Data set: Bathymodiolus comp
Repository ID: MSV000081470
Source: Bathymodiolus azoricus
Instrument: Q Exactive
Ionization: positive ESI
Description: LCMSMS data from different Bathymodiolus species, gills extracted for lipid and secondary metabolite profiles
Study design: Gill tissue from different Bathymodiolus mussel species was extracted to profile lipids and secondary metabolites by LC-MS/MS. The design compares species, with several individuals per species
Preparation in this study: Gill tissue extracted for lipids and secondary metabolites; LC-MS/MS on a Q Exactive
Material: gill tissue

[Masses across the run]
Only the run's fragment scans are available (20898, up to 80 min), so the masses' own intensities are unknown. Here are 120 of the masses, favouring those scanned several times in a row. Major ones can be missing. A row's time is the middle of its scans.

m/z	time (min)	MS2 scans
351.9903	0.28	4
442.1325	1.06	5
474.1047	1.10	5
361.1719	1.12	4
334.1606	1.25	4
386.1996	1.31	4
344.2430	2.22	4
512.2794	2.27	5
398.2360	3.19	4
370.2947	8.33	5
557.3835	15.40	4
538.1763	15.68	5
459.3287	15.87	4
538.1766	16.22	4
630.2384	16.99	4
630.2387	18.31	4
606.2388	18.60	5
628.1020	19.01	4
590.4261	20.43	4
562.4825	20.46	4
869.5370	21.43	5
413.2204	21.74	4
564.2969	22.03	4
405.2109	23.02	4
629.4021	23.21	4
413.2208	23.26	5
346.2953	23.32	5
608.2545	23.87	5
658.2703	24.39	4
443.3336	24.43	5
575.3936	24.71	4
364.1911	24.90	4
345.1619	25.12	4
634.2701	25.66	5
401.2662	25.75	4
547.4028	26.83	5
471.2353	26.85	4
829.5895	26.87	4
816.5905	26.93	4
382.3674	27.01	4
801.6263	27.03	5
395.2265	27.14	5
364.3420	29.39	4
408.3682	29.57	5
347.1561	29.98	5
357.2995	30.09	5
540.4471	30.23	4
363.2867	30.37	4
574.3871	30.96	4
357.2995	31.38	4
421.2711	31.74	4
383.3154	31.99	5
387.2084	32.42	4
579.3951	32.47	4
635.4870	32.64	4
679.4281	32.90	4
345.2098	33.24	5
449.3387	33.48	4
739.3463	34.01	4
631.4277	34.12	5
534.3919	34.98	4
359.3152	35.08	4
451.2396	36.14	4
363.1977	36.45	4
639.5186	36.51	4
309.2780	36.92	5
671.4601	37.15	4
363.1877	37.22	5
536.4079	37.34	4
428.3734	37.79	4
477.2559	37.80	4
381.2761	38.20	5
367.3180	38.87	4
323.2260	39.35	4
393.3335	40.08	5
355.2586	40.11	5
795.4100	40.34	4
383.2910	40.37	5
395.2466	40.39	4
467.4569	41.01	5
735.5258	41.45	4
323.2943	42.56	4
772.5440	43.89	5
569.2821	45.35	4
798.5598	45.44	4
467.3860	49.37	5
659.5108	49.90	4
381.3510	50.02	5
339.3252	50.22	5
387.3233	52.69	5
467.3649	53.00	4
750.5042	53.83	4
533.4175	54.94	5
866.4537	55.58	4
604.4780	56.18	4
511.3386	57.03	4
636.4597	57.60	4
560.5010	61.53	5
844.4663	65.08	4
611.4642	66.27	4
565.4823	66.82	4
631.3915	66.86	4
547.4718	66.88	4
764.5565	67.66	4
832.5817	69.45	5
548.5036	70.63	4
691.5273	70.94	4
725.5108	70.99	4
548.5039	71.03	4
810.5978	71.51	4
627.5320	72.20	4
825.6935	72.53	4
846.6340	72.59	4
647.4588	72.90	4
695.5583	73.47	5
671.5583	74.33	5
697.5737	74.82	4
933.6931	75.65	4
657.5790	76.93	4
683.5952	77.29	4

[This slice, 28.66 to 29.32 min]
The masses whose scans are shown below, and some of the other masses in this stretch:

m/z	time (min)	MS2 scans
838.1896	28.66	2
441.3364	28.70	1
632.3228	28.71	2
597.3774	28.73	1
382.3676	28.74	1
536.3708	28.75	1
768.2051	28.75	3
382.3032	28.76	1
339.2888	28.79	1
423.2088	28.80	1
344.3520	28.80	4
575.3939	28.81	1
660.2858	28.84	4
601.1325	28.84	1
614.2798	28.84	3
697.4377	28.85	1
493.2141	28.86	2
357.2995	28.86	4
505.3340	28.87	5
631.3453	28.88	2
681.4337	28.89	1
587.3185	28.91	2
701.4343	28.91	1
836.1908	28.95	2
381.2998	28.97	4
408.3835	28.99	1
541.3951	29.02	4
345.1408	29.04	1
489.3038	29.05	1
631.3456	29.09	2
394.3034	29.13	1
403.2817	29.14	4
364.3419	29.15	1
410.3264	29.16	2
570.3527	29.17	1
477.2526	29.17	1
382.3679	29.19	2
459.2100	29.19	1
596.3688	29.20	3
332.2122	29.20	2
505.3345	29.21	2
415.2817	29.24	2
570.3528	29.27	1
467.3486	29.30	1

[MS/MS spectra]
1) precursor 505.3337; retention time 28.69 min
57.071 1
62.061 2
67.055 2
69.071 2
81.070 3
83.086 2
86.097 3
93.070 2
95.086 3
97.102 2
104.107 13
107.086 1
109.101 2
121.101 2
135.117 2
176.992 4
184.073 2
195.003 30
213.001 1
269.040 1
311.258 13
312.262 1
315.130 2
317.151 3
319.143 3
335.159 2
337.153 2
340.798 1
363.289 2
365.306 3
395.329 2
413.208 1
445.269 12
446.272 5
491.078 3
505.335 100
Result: By mass alone: 135.117 C10H15+, 121.101 C9H13+, 109.101 C8H13+, 104.107 C5H14NO+, 97.102 C7H13+, 95.086 C7H11+, 93.070 C7H9+, 86.097 C5H12N+, 83.086 C6H11+, 81.070 C6H9+, 69.071 C5H9+, 67.055 C5H7+, 62.061 C2H8NO+. Often a marker: 104.107 (choline); isomers are possible.

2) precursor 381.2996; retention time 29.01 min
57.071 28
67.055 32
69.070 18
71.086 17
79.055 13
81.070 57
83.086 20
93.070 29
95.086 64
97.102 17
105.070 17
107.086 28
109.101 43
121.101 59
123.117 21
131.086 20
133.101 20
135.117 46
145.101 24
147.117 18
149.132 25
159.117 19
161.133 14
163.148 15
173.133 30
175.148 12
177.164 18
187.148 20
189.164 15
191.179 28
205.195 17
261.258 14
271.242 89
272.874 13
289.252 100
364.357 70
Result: Probably MG 20:3, C23H40O4, as [M+H]+.
Peak formulas, by exact mass:
- 289.252: C20H33O+ loss of C3H8O3
- 271.242: C20H31+
- 261.258: C19H33+
- 205.195: C15H25+
- 191.179: C14H23+
- 189.164: C14H21+
- 187.148: C14H19+
- 177.164: C13H21+
- 175.148: C13H19+
- 173.133: C13H17+
- 163.148: C12H19+
- 161.133: C12H17+
- 159.117: C12H15+
- 149.132: C11H17+
- 147.117: C11H15+
- 145.101: C11H13+
- 135.117: C10H15+
- 133.101: C10H13+
- 131.086: C10H11+
- 123.117: C9H15+
- 121.101: C9H13+
- 109.101: C8H13+
- 107.086: C8H11+
- 105.070: C8H9+
- 97.102: C7H13+
- 95.086: C7H11+
- 93.070: C7H9+
- 83.086: C6H11+
- 81.070: C6H9+
- 79.055: C6H7+
- 71.086: C5H11+
- 69.070: C5H9+
- 67.055: C5H7+
- 57.071: C4H9+

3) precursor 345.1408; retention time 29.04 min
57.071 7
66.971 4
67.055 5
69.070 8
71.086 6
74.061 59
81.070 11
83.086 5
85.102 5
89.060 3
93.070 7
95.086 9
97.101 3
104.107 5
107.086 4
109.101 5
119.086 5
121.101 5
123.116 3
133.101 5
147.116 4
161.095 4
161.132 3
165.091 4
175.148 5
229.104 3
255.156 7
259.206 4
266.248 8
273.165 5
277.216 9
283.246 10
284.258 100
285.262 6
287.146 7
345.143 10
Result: By mass alone: 133.101 C10H13+, 119.086 C9H11+, 109.101 C8H13+, 95.086 C7H11+, 93.070 C7H9+, 81.070 C6H9+, 74.061 C3H8NO+, 71.086 C5H11+, 69.070 C5H9+, 57.071 C4H9+.

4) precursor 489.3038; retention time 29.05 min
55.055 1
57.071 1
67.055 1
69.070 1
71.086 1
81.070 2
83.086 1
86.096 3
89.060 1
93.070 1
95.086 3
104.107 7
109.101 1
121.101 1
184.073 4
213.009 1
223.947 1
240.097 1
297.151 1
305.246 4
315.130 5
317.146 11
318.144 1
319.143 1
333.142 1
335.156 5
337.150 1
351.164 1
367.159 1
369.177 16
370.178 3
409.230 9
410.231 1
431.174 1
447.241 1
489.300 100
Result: By mass alone: 121.101 C9H13+, 109.101 C8H13+, 104.107 C5H14NO+, 95.086 C7H11+, 93.070 C7H9+, 89.060 C4H9O2+, 86.096 C5H12N+, 83.086 C6H11+, 81.070 C6H9+, 71.086 C5H11+, 69.070 C5H9+, 67.055 C5H7+, 57.071 C4H9+, 55.055 C4H7+. Often a marker: 104.107 (choline); isomers are possible.

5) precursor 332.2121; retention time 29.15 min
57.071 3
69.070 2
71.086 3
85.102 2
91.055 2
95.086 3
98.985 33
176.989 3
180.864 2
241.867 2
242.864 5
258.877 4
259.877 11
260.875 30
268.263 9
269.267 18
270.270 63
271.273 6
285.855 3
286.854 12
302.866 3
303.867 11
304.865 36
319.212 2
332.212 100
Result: By mass alone: 95.086 C7H11+, 57.071 C4H9+.

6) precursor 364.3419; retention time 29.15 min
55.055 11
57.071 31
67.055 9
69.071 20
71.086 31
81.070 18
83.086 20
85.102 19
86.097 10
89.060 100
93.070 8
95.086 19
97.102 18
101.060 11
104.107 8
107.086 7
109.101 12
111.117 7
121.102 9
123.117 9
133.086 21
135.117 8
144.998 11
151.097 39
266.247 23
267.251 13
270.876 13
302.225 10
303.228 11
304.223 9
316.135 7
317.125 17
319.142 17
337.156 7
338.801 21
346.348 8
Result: Best ion formula, uncertain: C20H46NO4+. This scan alone may not settle the call.
Structure candidates for C20H42O4 [M+NH4]+, most likely first:
- 2-[2-(2-tetradecoxyethoxy)ethoxy]ethanol, CCCCCCCCCCCCCCOCCOCCOCCO, p=27%
- not listed, p=73%
Peak formulas, by exact mass:
- 151.097: C6H15O4+
- 135.117: C10H15+
- 123.117: C9H15+
- 121.102: C9H13+
- 111.117: C8H15+
- 109.101: C8H13+
- 107.086: C8H11+
- 101.060: C5H9O2+
- 97.102: C7H13+
- 95.086: C7H11+
- 93.070: C7H9+
- 85.102: C6H13+
- 83.086: C6H11+
- 81.070: C6H9+
- 71.086: C5H11+
- 69.071: C5H9+
- 67.055: C5H7+
- 57.071: C4H9+
- 55.055: C4H7+

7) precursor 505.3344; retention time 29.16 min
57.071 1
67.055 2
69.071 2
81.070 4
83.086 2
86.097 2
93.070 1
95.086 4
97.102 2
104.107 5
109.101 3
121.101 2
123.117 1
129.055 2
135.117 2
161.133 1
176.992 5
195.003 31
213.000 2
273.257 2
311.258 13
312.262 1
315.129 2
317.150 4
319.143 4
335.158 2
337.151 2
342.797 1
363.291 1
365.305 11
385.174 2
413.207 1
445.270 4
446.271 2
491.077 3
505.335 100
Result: Ion formula C24H50NaO9+; adduct and structure open. Another ion of the same compound would help confirm this.

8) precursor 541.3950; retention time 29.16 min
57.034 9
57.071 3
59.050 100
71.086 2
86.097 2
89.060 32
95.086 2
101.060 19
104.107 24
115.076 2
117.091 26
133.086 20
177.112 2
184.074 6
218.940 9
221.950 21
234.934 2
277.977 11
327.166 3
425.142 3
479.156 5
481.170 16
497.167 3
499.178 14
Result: Likely PPG (9), CC(O)COC(C)COC(C)COC(C)COC(C)COC(C)COC(C)COC(C)COC(C)CO or a close isomer (C27H56O10, [M+H]+). Likely class: Organooxygen compounds.
Structure candidates for C27H56O10 [M+H]+, most likely first:
- PPG (9), CC(O)COC(C)COC(C)COC(C)COC(C)COC(C)COC(C)COC(C)COC(C)CO, p=49%
- not listed, p=51%
Peak formulas, by exact mass:
- 133.086: C6H13O3+
- 117.091: C6H13O2+
- 101.060: C5H9O2+
- 89.060: C4H9O2+
- 59.050: C3H7O+
- 57.034: C3H5O+

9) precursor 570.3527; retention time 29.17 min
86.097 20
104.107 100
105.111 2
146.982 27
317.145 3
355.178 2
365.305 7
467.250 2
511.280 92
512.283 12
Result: Tentatively the lipid LPC 20:2 (C28H54NO7P, [M+Na]+).
Peak formulas, by exact mass:
- 511.280: C25H45NaO7P+ loss of C3H9N
- 365.305: C23H41O3+
- 146.982: C2H5NaO4P+
- 104.107: C5H14NO+
- 86.097: C5H12N+

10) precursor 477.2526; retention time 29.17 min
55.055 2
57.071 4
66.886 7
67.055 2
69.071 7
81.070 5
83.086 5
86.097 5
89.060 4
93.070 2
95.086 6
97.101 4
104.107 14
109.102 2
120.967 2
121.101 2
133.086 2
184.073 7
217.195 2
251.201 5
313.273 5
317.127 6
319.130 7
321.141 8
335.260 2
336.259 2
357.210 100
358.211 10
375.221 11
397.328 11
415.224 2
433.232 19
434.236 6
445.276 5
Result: By mass alone: 104.107 C5H14NO+, 95.086 C7H11+, 86.097 C5H12N+, 81.070 C6H9+, 69.071 C5H9+.

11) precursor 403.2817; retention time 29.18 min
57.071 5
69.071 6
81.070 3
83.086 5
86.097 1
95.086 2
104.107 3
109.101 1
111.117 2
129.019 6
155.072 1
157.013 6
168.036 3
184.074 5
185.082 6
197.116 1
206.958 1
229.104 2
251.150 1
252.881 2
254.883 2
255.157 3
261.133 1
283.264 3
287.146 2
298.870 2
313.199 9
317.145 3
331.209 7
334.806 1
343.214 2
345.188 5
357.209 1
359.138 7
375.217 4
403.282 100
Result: By mass alone: 129.019 C5H5O4+, 111.117 C8H15+, 109.101 C8H13+, 104.107 C5H14NO+, 95.086 C7H11+, 86.097 C5H12N+, 83.086 C6H11+, 81.070 C6H9+, 69.071 C5H9+, 57.071 C4H9+. Often a marker: 104.107 (choline); isomers are possible.

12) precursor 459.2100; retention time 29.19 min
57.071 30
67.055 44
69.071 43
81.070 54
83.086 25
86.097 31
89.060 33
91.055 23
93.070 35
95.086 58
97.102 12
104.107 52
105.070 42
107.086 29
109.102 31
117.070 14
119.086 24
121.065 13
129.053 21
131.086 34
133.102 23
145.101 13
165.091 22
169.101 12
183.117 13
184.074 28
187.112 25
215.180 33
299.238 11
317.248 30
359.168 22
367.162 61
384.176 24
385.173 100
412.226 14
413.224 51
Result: By mass alone: 145.101 C11H13+, 133.102 C10H13+, 131.086 C10H11+, 121.065 C8H9O+, 119.086 C9H11+, 117.070 C9H9+, 109.102 C8H13+, 107.086 C8H11+, 105.070 C8H9+, 104.107 C5H14NO+, 97.102 C7H13+, 95.086 C7H11+, 93.070 C7H9+, 91.055 C7H7+, 89.060 C4H9O2+, 86.097 C5H12N+, 83.086 C6H11+, 81.070 C6H9+, 69.071 C5H9+, 67.055 C5H7+, 57.071 C4H9+. Often a marker: 104.107 (choline), 91.055 (benzyl or tropylium), 89.060 (polyethylene glycol unit); isomers are possible.

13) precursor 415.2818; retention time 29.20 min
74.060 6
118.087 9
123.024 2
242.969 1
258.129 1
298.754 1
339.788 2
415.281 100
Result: Best ion formula, uncertain: C24H40NaO4+. This scan alone may not settle the call.

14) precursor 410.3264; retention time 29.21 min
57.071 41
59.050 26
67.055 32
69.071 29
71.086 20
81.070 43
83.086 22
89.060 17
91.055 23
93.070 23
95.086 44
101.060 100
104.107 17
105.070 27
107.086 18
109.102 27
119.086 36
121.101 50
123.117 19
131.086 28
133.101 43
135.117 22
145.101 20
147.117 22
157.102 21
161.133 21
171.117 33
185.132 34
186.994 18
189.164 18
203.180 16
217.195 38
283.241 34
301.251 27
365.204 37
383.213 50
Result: Ion C24H44NO4+, likely [M+NH4]+ of C24H40O4; structure open.
Peak formulas, by exact mass:
- 217.195: C16H25+
- 203.180: C15H23+
- 189.164: C14H21+
- 185.132: C14H17+
- 171.117: C13H15+
- 161.133: C12H17+
- 157.102: C12H13+
- 147.117: C11H15+
- 145.101: C11H13+
- 135.117: C10H15+
- 133.101: C10H13+
- 131.086: C10H11+
- 123.117: C9H15+
- 121.101: C9H13+
- 119.086: C9H11+
- 109.102: C8H13+
- 107.086: C8H11+
- 105.070: C8H9+
- 101.060: C5H9O2+
- 95.086: C7H11+
- 93.070: C7H9+
- 91.055: C7H7+
- 83.086: C6H11+
- 81.070: C6H9+
- 71.086: C5H11+
- 69.071: C5H9+
- 67.055: C5H7+
- 59.050: C3H7O+
- 57.071: C4H9+

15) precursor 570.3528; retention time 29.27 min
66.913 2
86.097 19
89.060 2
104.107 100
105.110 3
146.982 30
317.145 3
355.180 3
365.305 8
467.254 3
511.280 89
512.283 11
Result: Tentatively the lipid LPC 20:2 (C28H54NO7P, [M+Na]+).
Peak formulas, by exact mass:
- 511.280: C25H45NaO7P+ loss of C3H9N
- 146.982: C2H5NaO4P+
- 104.107: C5H14NO+
- 86.097: C5H12N+

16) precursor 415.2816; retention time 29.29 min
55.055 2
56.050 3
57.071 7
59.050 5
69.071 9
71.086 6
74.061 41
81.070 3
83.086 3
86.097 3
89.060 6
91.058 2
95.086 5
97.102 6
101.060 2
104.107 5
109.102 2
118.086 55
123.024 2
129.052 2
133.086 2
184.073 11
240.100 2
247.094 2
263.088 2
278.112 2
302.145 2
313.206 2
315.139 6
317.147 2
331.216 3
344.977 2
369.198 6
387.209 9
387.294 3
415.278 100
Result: Appears at about the same time as scan 14, and the two masses fit one molecule, C24H40O4, as [M+NH4]+ there and [M+Na]+ here. Going by this scan only: By mass alone: 118.086 C5H12NO2+, 104.107 C5H14NO+, 97.102 C7H13+, 95.086 C7H11+, 89.060 C4H9O2+, 74.061 C3H8NO+, 71.086 C5H11+, 69.071 C5H9+, 57.071 C4H9+.

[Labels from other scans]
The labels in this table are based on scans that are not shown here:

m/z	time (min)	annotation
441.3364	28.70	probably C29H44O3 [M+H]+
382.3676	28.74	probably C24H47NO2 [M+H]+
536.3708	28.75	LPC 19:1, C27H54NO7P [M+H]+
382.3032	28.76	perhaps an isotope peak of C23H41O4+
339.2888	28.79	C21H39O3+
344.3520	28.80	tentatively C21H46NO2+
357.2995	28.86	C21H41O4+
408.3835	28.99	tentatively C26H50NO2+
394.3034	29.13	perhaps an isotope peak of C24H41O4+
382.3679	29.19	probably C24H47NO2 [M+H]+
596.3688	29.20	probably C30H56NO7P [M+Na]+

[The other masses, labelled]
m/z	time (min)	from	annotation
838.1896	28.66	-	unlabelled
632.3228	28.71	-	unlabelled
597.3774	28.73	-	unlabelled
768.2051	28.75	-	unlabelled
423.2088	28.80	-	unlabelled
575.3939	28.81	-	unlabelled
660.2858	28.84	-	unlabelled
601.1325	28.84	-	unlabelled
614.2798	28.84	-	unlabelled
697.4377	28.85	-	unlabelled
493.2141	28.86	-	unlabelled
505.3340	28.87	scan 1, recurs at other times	unlabelled (perhaps background, or a peak's tail)
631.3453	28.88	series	likely an ethoxylated polymer, one of a series 44.026 Da apart in neutral mass
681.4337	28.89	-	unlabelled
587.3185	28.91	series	likely an ethoxylated polymer, one of a series 44.026 Da apart in neutral mass
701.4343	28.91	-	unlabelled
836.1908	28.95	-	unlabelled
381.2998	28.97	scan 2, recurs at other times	likely MG 20:3, C23H40O4 [M+H]+ (perhaps background, or a peak's tail)
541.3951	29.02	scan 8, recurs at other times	likely PPG (9) or an isomer, C27H56O10 [M+H]+, usually a lab contaminant (perhaps background, or a peak's tail)
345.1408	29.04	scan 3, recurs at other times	unlabelled (perhaps background, or a peak's tail)
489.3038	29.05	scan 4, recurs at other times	unlabelled (perhaps background, or a peak's tail)
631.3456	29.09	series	likely an ethoxylated polymer, one of a series 44.026 Da apart in neutral mass
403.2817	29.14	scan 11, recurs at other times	unlabelled (perhaps background, or a peak's tail)
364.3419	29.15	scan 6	tentatively C20H46NO4+
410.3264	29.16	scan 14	probably C24H40O4 [M+NH4]+
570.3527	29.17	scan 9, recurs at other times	tentatively LPC 20:2, C28H54NO7P [M+Na]+ (perhaps background, or a peak's tail)
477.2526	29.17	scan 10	unlabelled
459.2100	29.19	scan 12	unlabelled
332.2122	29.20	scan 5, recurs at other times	unlabelled (perhaps background, or a peak's tail)
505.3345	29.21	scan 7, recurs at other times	probably C24H50NaO9+ (perhaps background, or a peak's tail)
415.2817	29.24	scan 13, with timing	probably [M+Na]+ of the molecule that gives 410.3264 (C24H40O4)
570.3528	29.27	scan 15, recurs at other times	tentatively LPC 20:2, C28H54NO7P [M+Na]+ (perhaps background, or a peak's tail)
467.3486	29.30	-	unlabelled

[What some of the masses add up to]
- At 29.16 min, 2 masses probably come from one molecule, C24H40O4: 410.3264 [M+NH4]+ and 415.2817 [M+Na]+.